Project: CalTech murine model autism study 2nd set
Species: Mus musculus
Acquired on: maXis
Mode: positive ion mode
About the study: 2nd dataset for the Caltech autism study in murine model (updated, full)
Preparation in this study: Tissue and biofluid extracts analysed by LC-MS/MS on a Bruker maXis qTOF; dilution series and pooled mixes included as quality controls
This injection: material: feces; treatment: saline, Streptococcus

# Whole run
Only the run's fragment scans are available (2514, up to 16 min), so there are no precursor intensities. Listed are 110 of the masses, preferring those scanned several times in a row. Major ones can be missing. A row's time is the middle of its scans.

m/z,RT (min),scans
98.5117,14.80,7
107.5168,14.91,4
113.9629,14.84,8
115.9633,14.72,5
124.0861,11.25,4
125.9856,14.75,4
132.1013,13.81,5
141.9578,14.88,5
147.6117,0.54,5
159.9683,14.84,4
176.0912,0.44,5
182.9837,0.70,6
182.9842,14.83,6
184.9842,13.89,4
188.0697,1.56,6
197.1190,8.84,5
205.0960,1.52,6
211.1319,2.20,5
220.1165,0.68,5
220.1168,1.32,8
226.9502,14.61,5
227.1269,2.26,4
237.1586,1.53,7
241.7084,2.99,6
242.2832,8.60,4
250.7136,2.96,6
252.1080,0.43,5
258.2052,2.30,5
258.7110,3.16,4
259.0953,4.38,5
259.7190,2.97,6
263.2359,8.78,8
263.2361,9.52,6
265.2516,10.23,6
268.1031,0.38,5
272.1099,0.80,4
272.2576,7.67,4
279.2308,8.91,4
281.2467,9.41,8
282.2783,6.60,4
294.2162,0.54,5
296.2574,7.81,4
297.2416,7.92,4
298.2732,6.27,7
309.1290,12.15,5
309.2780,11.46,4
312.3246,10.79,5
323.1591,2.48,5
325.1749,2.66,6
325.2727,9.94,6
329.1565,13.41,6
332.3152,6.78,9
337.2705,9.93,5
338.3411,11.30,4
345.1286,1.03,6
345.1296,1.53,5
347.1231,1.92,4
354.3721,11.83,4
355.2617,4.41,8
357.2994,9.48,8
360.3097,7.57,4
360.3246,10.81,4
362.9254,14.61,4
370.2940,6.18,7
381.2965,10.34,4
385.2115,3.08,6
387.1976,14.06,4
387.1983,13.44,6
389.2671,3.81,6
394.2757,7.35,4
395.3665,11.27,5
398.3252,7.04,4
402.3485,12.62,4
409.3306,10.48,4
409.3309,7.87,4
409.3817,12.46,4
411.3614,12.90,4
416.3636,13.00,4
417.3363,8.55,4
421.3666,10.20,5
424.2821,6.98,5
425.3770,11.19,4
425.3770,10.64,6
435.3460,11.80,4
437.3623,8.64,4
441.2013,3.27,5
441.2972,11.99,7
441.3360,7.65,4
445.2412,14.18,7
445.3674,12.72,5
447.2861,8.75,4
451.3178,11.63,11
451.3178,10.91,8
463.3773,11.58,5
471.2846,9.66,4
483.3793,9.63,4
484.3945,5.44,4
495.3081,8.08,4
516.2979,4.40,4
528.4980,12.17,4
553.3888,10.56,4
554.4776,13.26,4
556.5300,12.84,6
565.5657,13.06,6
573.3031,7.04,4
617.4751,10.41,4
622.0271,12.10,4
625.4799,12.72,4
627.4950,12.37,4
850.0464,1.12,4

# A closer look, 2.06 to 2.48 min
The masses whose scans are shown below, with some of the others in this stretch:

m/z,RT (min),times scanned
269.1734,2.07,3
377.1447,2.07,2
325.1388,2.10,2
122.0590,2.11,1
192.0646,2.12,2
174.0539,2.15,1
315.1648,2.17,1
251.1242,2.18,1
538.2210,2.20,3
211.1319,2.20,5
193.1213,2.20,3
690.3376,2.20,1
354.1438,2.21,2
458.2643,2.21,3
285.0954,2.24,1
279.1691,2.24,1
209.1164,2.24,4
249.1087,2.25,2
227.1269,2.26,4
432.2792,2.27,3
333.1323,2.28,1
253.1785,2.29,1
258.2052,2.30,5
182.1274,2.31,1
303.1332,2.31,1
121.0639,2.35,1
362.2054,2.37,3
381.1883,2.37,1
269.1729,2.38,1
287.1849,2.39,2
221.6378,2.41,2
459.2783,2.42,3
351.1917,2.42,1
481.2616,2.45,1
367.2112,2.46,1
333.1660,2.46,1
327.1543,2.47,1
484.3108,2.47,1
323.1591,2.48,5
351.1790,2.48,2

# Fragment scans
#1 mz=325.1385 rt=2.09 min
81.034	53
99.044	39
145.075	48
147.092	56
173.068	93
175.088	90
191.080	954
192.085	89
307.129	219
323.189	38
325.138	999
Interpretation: Likely formula C15H20N2O6 ([M+H]+, ion C15H21N2O6+). A better scan would help confirm this. Estimated probability 0.75.
Candidates for C15H20N2O6 [M+H]+, with the chance of each: Quinoxalinedione + 2Methyl +, Cc1cc2[nH]c(=O)c(=O)n(CC(O)C(O)C(O)CO)c2cc1C, p=0.29 | Cc1cc2[nH]c(=O)c(=O)n(C(O)C(O)C(O)CCO)c2cc1C (in silico), p=0.07 | not listed, p=0.64

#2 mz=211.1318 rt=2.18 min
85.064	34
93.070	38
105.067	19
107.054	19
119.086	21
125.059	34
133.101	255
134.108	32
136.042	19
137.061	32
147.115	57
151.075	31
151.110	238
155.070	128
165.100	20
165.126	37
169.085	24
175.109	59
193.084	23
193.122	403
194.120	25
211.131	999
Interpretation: Tentative: Jasmonic acid (C12H18O3, [M+H]+), CCC=CCC1C(=O)CCC1CC(=O)O, or a close isomer. (Lipids and lipid-like molecules > Fatty Acyls)

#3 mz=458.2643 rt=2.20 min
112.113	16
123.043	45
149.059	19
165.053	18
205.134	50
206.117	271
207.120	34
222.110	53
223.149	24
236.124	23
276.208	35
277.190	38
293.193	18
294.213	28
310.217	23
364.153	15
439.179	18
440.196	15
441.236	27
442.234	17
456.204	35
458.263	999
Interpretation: Likely formula C25H35N3O5 ([M+H]+, ion C25H36N3O5+). Estimated probability 0.88. Class: Phenols.

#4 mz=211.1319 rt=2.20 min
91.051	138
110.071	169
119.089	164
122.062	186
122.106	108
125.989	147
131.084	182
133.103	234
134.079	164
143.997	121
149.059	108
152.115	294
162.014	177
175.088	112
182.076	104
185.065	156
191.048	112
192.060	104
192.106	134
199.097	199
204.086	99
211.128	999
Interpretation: No annotation.

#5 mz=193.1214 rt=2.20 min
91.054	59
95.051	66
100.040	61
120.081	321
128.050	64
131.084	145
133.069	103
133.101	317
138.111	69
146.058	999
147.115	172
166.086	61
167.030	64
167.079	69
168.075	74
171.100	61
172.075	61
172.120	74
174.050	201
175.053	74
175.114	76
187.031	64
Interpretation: Comes out with scan 2, and the two masses fit one molecule, C12H18O3, as [M+H]+ there and [M+H-H2O]+ here. From this scan alone: Losses from the precursor: CH2O2 to 147.115, C2H4O2 to 133.101. Small ions: 133.101 C10H13+, 120.081 C8H10N+, 91.054 C7H7+. Possible markers: 120.081 (phenylalanine immonium).

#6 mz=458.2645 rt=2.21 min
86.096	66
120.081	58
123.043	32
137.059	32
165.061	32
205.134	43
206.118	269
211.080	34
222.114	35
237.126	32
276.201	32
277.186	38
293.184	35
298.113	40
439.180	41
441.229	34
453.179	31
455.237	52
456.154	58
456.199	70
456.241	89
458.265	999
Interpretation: Ion formula C25H36N3O5+; adduct and structure open. A better scan would help confirm this.

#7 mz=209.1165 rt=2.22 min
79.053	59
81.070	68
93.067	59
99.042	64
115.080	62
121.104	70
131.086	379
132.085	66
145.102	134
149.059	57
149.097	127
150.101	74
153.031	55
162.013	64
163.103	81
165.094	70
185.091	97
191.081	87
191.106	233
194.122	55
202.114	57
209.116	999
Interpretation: Losses from the precursor: H2O to 191.106. Ion formula C12H17O3+; adduct and structure open.

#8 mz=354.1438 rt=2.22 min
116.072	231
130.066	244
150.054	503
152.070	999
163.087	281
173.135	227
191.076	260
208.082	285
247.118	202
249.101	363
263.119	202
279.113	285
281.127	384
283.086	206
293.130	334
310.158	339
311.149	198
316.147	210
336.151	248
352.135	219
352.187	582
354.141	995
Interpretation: Tentative composition C19H20N3O4+.

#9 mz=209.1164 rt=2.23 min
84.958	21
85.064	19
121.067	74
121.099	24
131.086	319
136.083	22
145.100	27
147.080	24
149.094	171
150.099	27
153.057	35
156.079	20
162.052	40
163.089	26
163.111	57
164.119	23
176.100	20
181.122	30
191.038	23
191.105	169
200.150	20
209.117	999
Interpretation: Losses from the precursor: H2O to 191.105, CH2O2 to 163.111, C2H4O2 to 149.094. Ion formula C12H17O3+; adduct and structure open.

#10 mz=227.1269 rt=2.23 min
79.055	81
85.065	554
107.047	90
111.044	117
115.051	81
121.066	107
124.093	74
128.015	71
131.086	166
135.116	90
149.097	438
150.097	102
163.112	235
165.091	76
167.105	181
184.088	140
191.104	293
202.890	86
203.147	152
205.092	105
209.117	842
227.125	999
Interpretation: Ion formula C12H19O4+; adduct and structure open. Estimated probability 0.99.

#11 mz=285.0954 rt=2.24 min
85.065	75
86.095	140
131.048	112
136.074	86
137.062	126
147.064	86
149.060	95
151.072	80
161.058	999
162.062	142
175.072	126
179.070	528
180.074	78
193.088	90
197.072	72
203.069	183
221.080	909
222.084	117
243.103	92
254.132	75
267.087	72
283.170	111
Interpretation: Losses from the precursor: CH2O2 + H2O to 221.080. Small ions: 85.065 C5H9O+.

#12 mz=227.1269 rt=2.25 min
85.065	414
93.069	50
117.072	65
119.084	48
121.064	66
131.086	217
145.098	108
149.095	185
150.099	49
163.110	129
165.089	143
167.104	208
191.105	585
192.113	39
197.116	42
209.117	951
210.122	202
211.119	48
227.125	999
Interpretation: Losses from the precursor: H2O to 209.117, 2 H2O to 191.105, CH2O2 + H2O to 163.110. [M+H]+ of C12H18O4; probably 12-hydroxyjasmonic acid, O=C(O)CC1CCC(=O)C1CC=CCCO or a near isomer. Estimated probability 0.71.
Candidates for C12H18O4 [M+H]+, with the chance of each: 12-hydroxyjasmonic acid, O=C(O)CC1CCC(=O)C1CC=CCCO, p=0.46 | 4'-hydroxyjasmonic acid, CC(O)C=CCC1C(=O)CCC1CC(=O)O, p=0.03 | not listed, p=0.51

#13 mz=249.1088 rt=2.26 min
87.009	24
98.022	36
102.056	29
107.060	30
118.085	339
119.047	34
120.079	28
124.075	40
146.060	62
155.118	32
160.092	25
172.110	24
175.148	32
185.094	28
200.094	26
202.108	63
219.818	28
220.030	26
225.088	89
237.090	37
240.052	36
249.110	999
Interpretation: Appears at about the same time as scan 12, and the two masses fit one molecule, C12H18O4, as [M+H]+ there and [M+Na]+ here. Without that clue: Small ions: 124.075 C7H10NO+, 118.085 C5H12NO2+.

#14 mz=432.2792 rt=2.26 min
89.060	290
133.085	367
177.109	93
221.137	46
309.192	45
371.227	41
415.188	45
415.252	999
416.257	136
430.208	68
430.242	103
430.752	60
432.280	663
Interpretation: Losses from the precursor: NH3 to 415.252. [M+NH4]+ of C18H38O10, probably Nonaethylene glycol, OCCOCCOCCOCCOCCOCCOCCOCCOCCO. Estimated probability 0.83. Class: Organooxygen compounds.
Candidates for C18H38O10 [M+NH4]+, with the chance of each: Nonaethylene glycol, OCCOCCOCCOCCOCCOCCOCCOCCOCCO, p=0.83 | not listed, p=0.17

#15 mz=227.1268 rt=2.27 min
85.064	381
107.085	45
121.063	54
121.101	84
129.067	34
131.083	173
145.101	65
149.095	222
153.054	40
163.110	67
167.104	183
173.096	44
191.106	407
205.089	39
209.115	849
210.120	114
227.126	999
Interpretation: Losses from the precursor: H2O to 209.115, 2 H2O to 191.106, C2H4O2 to 167.104. [M+H]+ of C12H18O4; probably 12-hydroxyjasmonic acid, O=C(O)CC1CCC(=O)C1CC=CCCO or a near isomer. Estimated probability 0.71.
Candidates for C12H18O4 [M+H]+, with the chance of each: 12-hydroxyjasmonic acid, O=C(O)CC1CCC(=O)C1CC=CCCO, p=0.46 | 4'-hydroxyjasmonic acid, CC(O)C=CCC1C(=O)CCC1CC(=O)O, p=0.03 | not listed, p=0.51

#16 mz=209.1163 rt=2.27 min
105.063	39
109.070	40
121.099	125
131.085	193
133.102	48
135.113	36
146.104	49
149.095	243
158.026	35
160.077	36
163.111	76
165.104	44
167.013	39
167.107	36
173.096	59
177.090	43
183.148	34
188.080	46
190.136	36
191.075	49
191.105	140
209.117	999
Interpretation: Comes out with scan 12, and the two masses fit one molecule, C12H18O4, as [M+H]+ there and [M+H-H2O]+ here. So this ion is probably C12H17O3+.

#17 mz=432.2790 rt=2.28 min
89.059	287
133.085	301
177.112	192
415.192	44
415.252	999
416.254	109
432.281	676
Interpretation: Losses from the precursor: NH3 to 415.252. Small ions: 89.059 C4H9O2+. Possible markers: 89.059 (polyethylene glycol unit).

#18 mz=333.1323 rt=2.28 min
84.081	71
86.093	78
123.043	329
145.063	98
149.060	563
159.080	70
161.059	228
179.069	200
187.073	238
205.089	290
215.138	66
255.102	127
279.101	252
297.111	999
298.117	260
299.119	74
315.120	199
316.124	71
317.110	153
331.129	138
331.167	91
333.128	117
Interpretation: Losses from the precursor: 2 H2O to 297.111, 3 H2O to 279.101, C6H10O4 to 187.073. Small ions: 84.081 C5H10N+. Candidate ion formulas, none certain: C10H27N2O6P2+, score 0.12.

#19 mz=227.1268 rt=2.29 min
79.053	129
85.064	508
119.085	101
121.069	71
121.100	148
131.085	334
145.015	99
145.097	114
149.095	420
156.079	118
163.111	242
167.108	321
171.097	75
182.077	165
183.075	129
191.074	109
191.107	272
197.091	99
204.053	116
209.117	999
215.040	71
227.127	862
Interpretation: Losses from the precursor: CH2O2 + H2O to 163.111. Ion formula C12H19O4+; adduct and structure open. A better scan would help confirm this.

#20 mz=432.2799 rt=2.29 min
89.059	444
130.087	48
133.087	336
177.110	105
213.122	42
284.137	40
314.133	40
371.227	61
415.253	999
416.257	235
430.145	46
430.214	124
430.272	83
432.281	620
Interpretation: Losses from the precursor: NH3 to 415.253. Small ions: 89.059 C4H9O2+. Possible markers: 89.059 (polyethylene glycol unit).

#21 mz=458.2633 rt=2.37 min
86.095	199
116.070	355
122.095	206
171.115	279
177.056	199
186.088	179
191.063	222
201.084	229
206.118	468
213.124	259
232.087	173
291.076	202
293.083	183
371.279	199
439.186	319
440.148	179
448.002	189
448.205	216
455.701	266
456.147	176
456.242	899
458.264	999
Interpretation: Ion formula C25H36N3O5+; adduct and structure open. A better scan would help confirm this.

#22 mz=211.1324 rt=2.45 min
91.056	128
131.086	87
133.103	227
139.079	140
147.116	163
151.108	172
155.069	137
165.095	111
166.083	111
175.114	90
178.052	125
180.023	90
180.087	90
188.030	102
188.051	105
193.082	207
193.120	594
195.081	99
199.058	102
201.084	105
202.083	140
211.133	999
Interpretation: Losses from the precursor: C4H8 to 155.069, CH2O2 + H2O to 147.116. Ion formula C12H19O3+; adduct and structure open.

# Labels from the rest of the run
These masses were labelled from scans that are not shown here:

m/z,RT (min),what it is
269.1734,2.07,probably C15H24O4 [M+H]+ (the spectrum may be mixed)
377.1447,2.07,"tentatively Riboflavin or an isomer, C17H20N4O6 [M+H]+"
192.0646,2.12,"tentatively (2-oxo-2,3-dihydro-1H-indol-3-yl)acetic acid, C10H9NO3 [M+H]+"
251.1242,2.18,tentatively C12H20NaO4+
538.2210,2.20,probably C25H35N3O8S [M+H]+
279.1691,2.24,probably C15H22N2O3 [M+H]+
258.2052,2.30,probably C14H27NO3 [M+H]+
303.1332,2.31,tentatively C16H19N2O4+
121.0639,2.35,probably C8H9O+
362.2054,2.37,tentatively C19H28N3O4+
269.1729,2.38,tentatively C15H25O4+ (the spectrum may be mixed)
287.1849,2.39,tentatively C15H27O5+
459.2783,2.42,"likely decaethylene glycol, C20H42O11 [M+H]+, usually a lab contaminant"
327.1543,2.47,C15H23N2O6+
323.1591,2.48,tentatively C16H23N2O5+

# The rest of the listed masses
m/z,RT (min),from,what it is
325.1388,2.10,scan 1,probably C15H20N2O6 [M+H]+
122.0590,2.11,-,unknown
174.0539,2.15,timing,"probably [M+H-H2O]+ of the molecule that gives 192.0646 (tentatively (2-oxo-2,3-dihydro-1H-indol-3-yl)acetic acid)"
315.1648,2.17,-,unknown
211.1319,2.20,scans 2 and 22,"tentatively Jasmonic acid or an isomer, C12H18O3 [M+H]+"
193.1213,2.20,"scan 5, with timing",probably [M+H-H2O]+ of the molecule that gives 211.1319 (tentatively Jasmonic acid or an isomer)
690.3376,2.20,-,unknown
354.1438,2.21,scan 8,tentatively C19H20N3O4+
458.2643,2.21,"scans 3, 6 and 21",probably C25H35N3O5 [M+H]+
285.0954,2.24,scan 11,unknown
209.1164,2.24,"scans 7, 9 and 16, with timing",probably [M+H-H2O]+ of the molecule that gives 227.1269 (likely 12-hydroxyjasmonic acid or an isomer)
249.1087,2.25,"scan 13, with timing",probably [M+Na]+ of the molecule that gives 227.1269 (likely 12-hydroxyjasmonic acid or an isomer)
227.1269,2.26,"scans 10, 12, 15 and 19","likely 12-hydroxyjasmonic acid or an isomer, C12H18O4 [M+H]+"
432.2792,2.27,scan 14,"likely Nonaethylene glycol, C18H38O10 [M+NH4]+, usually a lab contaminant"
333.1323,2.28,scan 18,unknown
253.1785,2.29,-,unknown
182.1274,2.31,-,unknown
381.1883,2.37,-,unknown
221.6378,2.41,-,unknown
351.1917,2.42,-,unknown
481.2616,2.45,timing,"probably [M+Na]+ of the molecule that gives 459.2783 (likely decaethylene glycol), usually a lab contaminant"
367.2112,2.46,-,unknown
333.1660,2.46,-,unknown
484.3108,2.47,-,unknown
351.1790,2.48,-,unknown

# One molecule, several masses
- At 2.12 min, 2 masses probably come from one molecule, tentatively (2-oxo-2,3-dihydro-1H-indol-3-yl)acetic acid (C10H9NO3): 192.0646 [M+H]+ and 174.0539 [M+H-H2O]+.
- At 2.20 min, 2 masses probably come from one molecule, tentatively Jasmonic acid or an isomer (C12H18O3): 211.1319 [M+H]+ and 193.1213 [M+H-H2O]+.
- At 2.26 min, 3 masses probably come from one molecule, likely 12-hydroxyjasmonic acid or an isomer (C12H18O4): 227.1269 [M+H]+, 249.1087 [M+Na]+ and 209.1164 [M+H-H2O]+.
- At 2.42 min, 2 masses probably come from one molecule, likely decaethylene glycol (C20H42O11), usually a lab contaminant: 459.2783 [M+H]+ and 481.2616 [M+Na]+.